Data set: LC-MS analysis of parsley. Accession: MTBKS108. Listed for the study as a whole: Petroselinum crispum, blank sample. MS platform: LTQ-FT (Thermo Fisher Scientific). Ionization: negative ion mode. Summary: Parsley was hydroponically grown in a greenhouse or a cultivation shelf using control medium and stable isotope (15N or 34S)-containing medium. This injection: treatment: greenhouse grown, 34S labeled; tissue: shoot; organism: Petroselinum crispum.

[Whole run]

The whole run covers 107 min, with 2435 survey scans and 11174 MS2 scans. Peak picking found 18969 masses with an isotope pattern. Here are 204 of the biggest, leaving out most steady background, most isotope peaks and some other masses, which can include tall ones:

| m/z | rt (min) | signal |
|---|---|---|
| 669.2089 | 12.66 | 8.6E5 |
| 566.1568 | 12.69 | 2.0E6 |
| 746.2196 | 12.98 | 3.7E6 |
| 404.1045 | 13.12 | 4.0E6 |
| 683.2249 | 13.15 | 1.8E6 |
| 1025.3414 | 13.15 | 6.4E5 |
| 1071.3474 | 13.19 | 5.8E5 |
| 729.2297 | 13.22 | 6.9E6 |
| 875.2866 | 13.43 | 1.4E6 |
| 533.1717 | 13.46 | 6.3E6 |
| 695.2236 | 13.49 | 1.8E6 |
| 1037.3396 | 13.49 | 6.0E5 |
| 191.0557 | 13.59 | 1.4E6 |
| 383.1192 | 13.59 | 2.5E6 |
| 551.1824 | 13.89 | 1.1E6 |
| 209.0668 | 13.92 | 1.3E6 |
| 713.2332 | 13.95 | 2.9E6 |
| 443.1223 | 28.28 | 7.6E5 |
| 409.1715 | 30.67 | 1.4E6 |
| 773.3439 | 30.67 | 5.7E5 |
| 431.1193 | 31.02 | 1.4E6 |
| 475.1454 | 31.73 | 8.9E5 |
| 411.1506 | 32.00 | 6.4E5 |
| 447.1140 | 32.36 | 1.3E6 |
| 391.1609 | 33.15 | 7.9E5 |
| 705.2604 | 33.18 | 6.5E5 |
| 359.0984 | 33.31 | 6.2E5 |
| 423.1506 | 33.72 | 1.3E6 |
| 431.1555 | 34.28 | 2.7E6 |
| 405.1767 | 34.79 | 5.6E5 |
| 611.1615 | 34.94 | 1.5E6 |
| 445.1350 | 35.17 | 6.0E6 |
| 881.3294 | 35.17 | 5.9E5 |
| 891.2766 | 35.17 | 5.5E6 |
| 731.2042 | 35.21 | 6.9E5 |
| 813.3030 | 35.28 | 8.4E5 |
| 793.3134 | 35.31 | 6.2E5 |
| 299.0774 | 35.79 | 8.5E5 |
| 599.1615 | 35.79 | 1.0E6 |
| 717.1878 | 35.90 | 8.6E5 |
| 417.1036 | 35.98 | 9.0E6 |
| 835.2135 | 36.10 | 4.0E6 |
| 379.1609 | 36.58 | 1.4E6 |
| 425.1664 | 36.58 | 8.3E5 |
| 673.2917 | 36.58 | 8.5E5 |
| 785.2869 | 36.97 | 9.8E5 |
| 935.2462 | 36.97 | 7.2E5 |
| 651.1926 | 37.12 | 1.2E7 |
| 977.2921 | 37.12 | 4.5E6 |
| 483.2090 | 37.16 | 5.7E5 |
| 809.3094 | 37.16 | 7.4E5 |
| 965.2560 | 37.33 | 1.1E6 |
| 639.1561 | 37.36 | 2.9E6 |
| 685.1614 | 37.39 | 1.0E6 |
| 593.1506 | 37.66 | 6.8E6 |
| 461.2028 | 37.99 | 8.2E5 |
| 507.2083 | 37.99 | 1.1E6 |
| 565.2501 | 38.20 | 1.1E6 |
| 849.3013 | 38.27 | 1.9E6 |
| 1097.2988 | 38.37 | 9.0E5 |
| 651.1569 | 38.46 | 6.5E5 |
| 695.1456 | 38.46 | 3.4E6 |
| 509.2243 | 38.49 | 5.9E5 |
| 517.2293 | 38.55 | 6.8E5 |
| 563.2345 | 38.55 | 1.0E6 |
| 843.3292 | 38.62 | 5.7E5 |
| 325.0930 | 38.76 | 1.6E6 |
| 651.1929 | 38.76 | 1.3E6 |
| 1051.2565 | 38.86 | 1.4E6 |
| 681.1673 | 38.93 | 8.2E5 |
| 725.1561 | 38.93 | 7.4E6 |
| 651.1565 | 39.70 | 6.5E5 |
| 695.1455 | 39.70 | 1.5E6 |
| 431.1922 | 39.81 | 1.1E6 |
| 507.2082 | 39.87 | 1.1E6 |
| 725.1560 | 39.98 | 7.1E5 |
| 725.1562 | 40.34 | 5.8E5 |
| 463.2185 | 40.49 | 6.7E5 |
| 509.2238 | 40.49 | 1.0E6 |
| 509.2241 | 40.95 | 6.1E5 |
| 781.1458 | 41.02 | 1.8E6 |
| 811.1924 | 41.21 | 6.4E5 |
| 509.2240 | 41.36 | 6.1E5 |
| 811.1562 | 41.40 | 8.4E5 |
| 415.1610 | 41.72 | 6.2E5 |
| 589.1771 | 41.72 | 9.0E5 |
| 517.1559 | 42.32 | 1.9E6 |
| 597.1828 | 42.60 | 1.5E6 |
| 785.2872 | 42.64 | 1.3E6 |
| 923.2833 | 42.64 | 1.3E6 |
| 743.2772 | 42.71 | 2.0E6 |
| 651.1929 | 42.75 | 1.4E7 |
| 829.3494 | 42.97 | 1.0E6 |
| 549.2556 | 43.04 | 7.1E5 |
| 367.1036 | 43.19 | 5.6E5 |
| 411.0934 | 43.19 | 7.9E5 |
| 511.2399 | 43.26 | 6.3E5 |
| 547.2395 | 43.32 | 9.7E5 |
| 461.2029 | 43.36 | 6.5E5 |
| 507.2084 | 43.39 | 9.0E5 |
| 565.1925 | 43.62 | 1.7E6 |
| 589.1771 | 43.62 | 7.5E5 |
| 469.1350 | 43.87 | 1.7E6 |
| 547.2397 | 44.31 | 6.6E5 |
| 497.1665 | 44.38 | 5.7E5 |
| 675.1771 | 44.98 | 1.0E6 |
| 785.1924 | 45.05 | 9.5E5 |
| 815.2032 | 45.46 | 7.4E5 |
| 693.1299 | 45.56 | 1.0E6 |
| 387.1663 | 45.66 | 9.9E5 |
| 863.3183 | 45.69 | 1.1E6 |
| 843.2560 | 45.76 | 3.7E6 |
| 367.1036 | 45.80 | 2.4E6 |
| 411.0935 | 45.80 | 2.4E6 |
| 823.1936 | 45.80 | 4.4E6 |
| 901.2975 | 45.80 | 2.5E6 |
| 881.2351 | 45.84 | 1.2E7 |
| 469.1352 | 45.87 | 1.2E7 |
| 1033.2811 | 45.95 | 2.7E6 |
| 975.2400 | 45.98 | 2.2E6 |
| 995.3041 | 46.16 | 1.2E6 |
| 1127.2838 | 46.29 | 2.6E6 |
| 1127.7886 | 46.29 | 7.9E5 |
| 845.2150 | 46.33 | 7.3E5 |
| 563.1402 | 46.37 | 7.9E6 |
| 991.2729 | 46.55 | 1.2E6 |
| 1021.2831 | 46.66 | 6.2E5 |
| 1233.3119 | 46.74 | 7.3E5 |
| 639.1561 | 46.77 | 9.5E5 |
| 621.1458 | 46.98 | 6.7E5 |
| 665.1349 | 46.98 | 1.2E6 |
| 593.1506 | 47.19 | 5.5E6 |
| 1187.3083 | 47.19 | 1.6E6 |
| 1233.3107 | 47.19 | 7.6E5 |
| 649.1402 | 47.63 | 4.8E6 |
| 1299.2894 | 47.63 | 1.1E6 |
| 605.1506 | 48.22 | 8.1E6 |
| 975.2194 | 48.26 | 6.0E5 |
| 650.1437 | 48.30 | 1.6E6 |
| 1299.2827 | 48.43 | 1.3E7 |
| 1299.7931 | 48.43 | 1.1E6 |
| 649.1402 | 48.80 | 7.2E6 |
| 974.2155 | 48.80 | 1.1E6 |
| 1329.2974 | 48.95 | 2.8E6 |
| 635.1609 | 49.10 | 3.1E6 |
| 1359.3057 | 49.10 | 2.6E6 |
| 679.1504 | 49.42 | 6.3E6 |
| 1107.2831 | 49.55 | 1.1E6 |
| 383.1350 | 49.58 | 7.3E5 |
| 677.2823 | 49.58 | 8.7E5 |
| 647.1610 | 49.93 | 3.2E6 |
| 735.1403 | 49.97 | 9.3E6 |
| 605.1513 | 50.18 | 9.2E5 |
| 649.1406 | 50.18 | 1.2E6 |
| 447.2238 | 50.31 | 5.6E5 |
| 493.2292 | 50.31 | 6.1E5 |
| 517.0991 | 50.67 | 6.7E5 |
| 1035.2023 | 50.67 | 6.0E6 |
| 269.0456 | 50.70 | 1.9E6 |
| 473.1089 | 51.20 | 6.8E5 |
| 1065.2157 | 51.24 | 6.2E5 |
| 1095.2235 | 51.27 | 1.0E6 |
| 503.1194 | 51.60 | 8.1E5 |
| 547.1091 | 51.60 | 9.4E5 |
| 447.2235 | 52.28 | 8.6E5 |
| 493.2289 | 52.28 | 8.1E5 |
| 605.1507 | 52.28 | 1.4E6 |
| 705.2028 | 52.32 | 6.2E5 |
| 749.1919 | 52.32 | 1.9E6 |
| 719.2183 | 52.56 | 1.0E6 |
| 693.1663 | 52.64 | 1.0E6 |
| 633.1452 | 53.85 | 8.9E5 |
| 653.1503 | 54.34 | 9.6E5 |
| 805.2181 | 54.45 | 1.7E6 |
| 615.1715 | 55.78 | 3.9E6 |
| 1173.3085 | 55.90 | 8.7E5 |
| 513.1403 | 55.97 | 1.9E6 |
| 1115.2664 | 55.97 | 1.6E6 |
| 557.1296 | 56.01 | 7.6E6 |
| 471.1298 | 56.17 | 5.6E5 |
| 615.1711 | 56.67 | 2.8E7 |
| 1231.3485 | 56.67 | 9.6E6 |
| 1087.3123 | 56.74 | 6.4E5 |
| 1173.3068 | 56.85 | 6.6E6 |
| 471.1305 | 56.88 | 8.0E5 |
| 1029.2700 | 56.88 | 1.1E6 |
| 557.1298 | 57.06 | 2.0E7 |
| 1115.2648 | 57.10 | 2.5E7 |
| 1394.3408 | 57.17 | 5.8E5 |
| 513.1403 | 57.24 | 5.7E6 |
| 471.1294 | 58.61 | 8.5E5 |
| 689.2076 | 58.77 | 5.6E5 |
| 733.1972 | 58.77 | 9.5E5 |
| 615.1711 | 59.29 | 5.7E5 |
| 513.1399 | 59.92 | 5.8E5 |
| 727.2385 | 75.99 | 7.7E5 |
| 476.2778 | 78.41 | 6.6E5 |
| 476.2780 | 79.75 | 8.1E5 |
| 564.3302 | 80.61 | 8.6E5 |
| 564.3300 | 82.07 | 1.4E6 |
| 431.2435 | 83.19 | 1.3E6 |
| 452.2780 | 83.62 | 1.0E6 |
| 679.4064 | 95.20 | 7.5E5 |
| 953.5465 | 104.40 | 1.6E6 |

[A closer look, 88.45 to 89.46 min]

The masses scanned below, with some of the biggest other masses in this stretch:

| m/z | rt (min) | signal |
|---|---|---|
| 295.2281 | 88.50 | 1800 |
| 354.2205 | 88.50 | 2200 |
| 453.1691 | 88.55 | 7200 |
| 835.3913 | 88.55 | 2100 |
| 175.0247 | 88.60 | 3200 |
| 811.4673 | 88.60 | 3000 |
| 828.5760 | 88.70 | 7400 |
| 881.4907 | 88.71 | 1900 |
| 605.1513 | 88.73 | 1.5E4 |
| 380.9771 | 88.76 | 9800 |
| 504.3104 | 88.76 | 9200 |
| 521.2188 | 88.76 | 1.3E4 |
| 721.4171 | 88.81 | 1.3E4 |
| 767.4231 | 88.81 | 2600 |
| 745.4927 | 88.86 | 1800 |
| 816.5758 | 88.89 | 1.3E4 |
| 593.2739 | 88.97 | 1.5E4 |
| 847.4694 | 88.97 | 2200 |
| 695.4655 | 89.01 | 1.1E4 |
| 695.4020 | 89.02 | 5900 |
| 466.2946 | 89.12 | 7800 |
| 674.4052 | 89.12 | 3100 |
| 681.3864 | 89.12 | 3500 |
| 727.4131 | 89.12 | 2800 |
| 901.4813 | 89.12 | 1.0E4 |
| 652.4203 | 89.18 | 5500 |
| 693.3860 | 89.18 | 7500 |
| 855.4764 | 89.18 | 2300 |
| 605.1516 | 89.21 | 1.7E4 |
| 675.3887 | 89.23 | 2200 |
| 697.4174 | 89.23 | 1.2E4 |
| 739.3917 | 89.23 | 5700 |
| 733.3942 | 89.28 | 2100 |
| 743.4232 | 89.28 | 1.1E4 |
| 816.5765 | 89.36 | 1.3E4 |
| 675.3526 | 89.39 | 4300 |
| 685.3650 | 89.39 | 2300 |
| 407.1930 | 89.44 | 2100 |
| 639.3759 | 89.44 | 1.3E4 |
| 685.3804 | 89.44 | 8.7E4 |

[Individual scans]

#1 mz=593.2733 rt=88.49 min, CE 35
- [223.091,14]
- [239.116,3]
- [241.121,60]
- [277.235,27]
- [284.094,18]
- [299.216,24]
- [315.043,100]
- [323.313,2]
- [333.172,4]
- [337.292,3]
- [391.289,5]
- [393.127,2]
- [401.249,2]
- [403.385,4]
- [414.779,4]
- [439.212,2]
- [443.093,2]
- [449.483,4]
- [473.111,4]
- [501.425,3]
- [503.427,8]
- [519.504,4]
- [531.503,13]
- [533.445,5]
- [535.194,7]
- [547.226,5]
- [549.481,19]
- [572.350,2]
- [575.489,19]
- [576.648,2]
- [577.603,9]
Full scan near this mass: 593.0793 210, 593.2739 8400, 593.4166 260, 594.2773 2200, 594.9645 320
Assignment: A weak lead: LPI 18:3, C27H47O12P, [M-H]-.
Fragment ions: 241.121 C9H22O5P- | 315.043 C16H12O5P- | 333.172 C19H25O5- | 535.194 C23H36O12P- (C4H10 lost)

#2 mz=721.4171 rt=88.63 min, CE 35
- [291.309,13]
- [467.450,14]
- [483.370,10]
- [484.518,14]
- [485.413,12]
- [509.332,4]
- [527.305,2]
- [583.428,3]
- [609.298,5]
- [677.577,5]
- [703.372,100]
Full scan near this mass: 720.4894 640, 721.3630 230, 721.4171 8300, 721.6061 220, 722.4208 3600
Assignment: Best ion formula, uncertain: C39H61O12-. Some main peaks are unassigned, so the spectrum may be mixed.

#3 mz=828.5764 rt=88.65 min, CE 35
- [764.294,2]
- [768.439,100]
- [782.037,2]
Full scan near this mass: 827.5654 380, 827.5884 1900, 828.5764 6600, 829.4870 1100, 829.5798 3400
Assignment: Best ion formula, uncertain: C45H83NO10P-. Some main peaks are unassigned, so the spectrum may be mixed.

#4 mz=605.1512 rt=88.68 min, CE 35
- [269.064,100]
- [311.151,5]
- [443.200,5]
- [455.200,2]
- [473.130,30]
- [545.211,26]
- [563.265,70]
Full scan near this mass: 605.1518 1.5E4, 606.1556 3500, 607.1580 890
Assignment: Composition C28H29O15-; not identified further. A better scan would help confirm this. Some main peaks are unassigned, so the spectrum may be mixed.

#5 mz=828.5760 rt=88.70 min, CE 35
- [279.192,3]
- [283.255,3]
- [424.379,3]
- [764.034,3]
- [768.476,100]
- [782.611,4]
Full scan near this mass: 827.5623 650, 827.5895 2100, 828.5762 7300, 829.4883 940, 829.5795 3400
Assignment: Best ion formula, uncertain: C45H83NO10P-. Some main peaks are unassigned, so the spectrum may be mixed.

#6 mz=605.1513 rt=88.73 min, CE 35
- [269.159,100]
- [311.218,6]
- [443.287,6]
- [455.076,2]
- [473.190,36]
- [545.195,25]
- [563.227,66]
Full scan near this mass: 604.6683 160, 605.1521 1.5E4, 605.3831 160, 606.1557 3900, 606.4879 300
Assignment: Composition C28H29O15-; not identified further. A better scan would help confirm this. Some main peaks are unassigned, so the spectrum may be mixed.

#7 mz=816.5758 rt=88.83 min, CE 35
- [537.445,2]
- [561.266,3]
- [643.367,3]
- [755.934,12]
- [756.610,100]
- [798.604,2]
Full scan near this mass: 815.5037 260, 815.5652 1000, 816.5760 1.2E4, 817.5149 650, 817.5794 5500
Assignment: Best ion formula, uncertain: C44H83NO10P-. Some main peaks are unassigned, so the spectrum may be mixed.

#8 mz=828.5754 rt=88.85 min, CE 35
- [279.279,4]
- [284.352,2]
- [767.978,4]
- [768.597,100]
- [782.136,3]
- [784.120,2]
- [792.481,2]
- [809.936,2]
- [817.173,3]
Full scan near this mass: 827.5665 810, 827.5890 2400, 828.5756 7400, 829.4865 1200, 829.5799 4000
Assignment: Best ion formula, uncertain: C45H83NO10P-.

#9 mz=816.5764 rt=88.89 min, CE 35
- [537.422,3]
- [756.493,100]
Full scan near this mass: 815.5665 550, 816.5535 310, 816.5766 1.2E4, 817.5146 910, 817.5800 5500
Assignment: Best ion formula, uncertain: C44H83NO10P-.
Fragment ions: 756.493 C41H73O10P-•

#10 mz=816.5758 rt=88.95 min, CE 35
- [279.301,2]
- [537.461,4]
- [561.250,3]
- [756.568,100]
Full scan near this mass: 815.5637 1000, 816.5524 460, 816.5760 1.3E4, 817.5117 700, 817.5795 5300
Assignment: Best ion formula, uncertain: C44H83NO10P-.
Fragment ions: 756.568 C43H81O8P-•

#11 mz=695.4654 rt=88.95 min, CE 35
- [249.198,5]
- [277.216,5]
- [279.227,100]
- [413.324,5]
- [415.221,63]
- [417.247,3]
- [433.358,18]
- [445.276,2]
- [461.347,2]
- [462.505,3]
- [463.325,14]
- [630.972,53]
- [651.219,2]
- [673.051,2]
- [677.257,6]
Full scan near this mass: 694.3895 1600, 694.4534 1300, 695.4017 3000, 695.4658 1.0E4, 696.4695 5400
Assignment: Composition C39H68O8P-; not identified further.

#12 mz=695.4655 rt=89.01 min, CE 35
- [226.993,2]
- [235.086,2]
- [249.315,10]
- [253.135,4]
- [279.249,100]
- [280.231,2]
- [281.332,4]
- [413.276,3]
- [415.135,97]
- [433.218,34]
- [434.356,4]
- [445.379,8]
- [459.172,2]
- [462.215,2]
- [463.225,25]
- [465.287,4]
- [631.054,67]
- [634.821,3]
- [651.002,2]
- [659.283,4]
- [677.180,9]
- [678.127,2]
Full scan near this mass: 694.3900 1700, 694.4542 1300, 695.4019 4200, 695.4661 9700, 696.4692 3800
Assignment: Composition C39H68O8P-; not identified further. A better scan would help confirm this. Some main peaks are unassigned, so the spectrum may be mixed.

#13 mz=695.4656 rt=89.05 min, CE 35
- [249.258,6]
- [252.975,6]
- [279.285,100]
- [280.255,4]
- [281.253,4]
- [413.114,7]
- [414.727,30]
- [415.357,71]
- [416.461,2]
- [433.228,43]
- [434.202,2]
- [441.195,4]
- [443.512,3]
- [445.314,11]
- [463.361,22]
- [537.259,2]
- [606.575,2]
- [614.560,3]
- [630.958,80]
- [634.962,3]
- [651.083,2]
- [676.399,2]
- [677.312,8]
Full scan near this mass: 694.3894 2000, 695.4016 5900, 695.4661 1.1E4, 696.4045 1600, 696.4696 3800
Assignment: Best ion formula, uncertain: C39H68O8P-. Some main peaks are unassigned, so the spectrum may be mixed.

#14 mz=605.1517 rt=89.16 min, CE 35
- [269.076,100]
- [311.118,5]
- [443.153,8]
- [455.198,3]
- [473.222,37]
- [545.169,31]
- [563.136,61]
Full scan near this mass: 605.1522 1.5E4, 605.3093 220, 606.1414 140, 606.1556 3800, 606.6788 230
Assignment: Composition C28H29O15-; not identified further. A better scan would help confirm this. Some main peaks are unassigned, so the spectrum may be mixed.

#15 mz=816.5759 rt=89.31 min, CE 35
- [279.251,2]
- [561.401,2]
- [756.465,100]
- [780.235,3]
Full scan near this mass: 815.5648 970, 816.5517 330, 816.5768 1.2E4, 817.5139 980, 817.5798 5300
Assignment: Composition C44H83NO10P-; not identified further. Some main peaks are unassigned, so the spectrum may be mixed.

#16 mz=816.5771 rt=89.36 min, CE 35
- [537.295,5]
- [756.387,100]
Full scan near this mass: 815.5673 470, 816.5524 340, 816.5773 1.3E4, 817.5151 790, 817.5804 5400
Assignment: Composition C44H83NO10P-; not identified further. A better scan would help confirm this. Some main peaks are unassigned, so the spectrum may be mixed.

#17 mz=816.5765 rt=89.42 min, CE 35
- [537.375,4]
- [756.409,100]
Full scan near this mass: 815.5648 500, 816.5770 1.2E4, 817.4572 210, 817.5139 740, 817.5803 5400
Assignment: Best ion formula, uncertain: C44H83NO10P-. Some main peaks are unassigned, so the spectrum may be mixed.

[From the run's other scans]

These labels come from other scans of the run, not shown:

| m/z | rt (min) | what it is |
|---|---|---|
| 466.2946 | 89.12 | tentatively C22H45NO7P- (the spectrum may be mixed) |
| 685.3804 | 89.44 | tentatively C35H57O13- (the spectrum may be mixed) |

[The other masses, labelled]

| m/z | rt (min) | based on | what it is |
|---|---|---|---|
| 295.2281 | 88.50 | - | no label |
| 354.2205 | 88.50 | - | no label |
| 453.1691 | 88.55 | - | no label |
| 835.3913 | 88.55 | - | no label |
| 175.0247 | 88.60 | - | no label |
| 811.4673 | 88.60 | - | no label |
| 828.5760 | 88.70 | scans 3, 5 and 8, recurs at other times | tentatively C45H83NO10P- (the spectrum may be mixed) (perhaps background, or a peak's tail) |
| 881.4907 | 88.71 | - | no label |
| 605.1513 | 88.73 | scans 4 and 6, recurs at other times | probably C28H29O15- (the spectrum may be mixed) (perhaps background, or a peak's tail) |
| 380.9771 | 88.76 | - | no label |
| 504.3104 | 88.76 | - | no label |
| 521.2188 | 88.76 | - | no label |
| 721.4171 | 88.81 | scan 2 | tentatively C39H61O12- (the spectrum may be mixed) |
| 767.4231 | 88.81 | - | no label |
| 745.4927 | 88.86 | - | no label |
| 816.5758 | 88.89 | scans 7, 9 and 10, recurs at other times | tentatively C44H83NO10P- (the spectrum may be mixed) (perhaps background, or a peak's tail) |
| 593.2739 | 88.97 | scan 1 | tentatively LPI 18:3, C27H47O12P [M-H]- |
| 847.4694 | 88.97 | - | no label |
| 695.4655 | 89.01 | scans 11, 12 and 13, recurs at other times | probably C39H68O8P- (perhaps background, or a peak's tail) |
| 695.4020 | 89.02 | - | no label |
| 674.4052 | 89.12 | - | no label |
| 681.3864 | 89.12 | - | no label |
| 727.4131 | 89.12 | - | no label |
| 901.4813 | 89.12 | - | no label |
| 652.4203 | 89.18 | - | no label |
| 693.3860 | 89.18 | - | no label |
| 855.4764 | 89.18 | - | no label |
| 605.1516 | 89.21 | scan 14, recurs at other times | probably C28H29O15- (the spectrum may be mixed) (perhaps background, or a peak's tail) |
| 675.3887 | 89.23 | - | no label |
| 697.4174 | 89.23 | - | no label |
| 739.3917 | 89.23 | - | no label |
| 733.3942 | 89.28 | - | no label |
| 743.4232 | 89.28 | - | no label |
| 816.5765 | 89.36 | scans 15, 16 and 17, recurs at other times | probably C44H83NO10P- (the spectrum may be mixed) (perhaps background, or a peak's tail) |
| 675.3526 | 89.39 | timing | probably [M+Cl]- of the molecule that gives 685.3804 (tentatively C34H56O11) |
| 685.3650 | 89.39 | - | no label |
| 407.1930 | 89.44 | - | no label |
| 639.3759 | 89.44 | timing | probably [M-H]- of the molecule that gives 685.3804 (tentatively C34H56O11) |

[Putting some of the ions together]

- At 89.44 min, 3 masses probably come from one molecule, C34H56O11: 685.3804 [M+HCOO]-, 639.3759 [M-H]- and 675.3526 [M+Cl]-.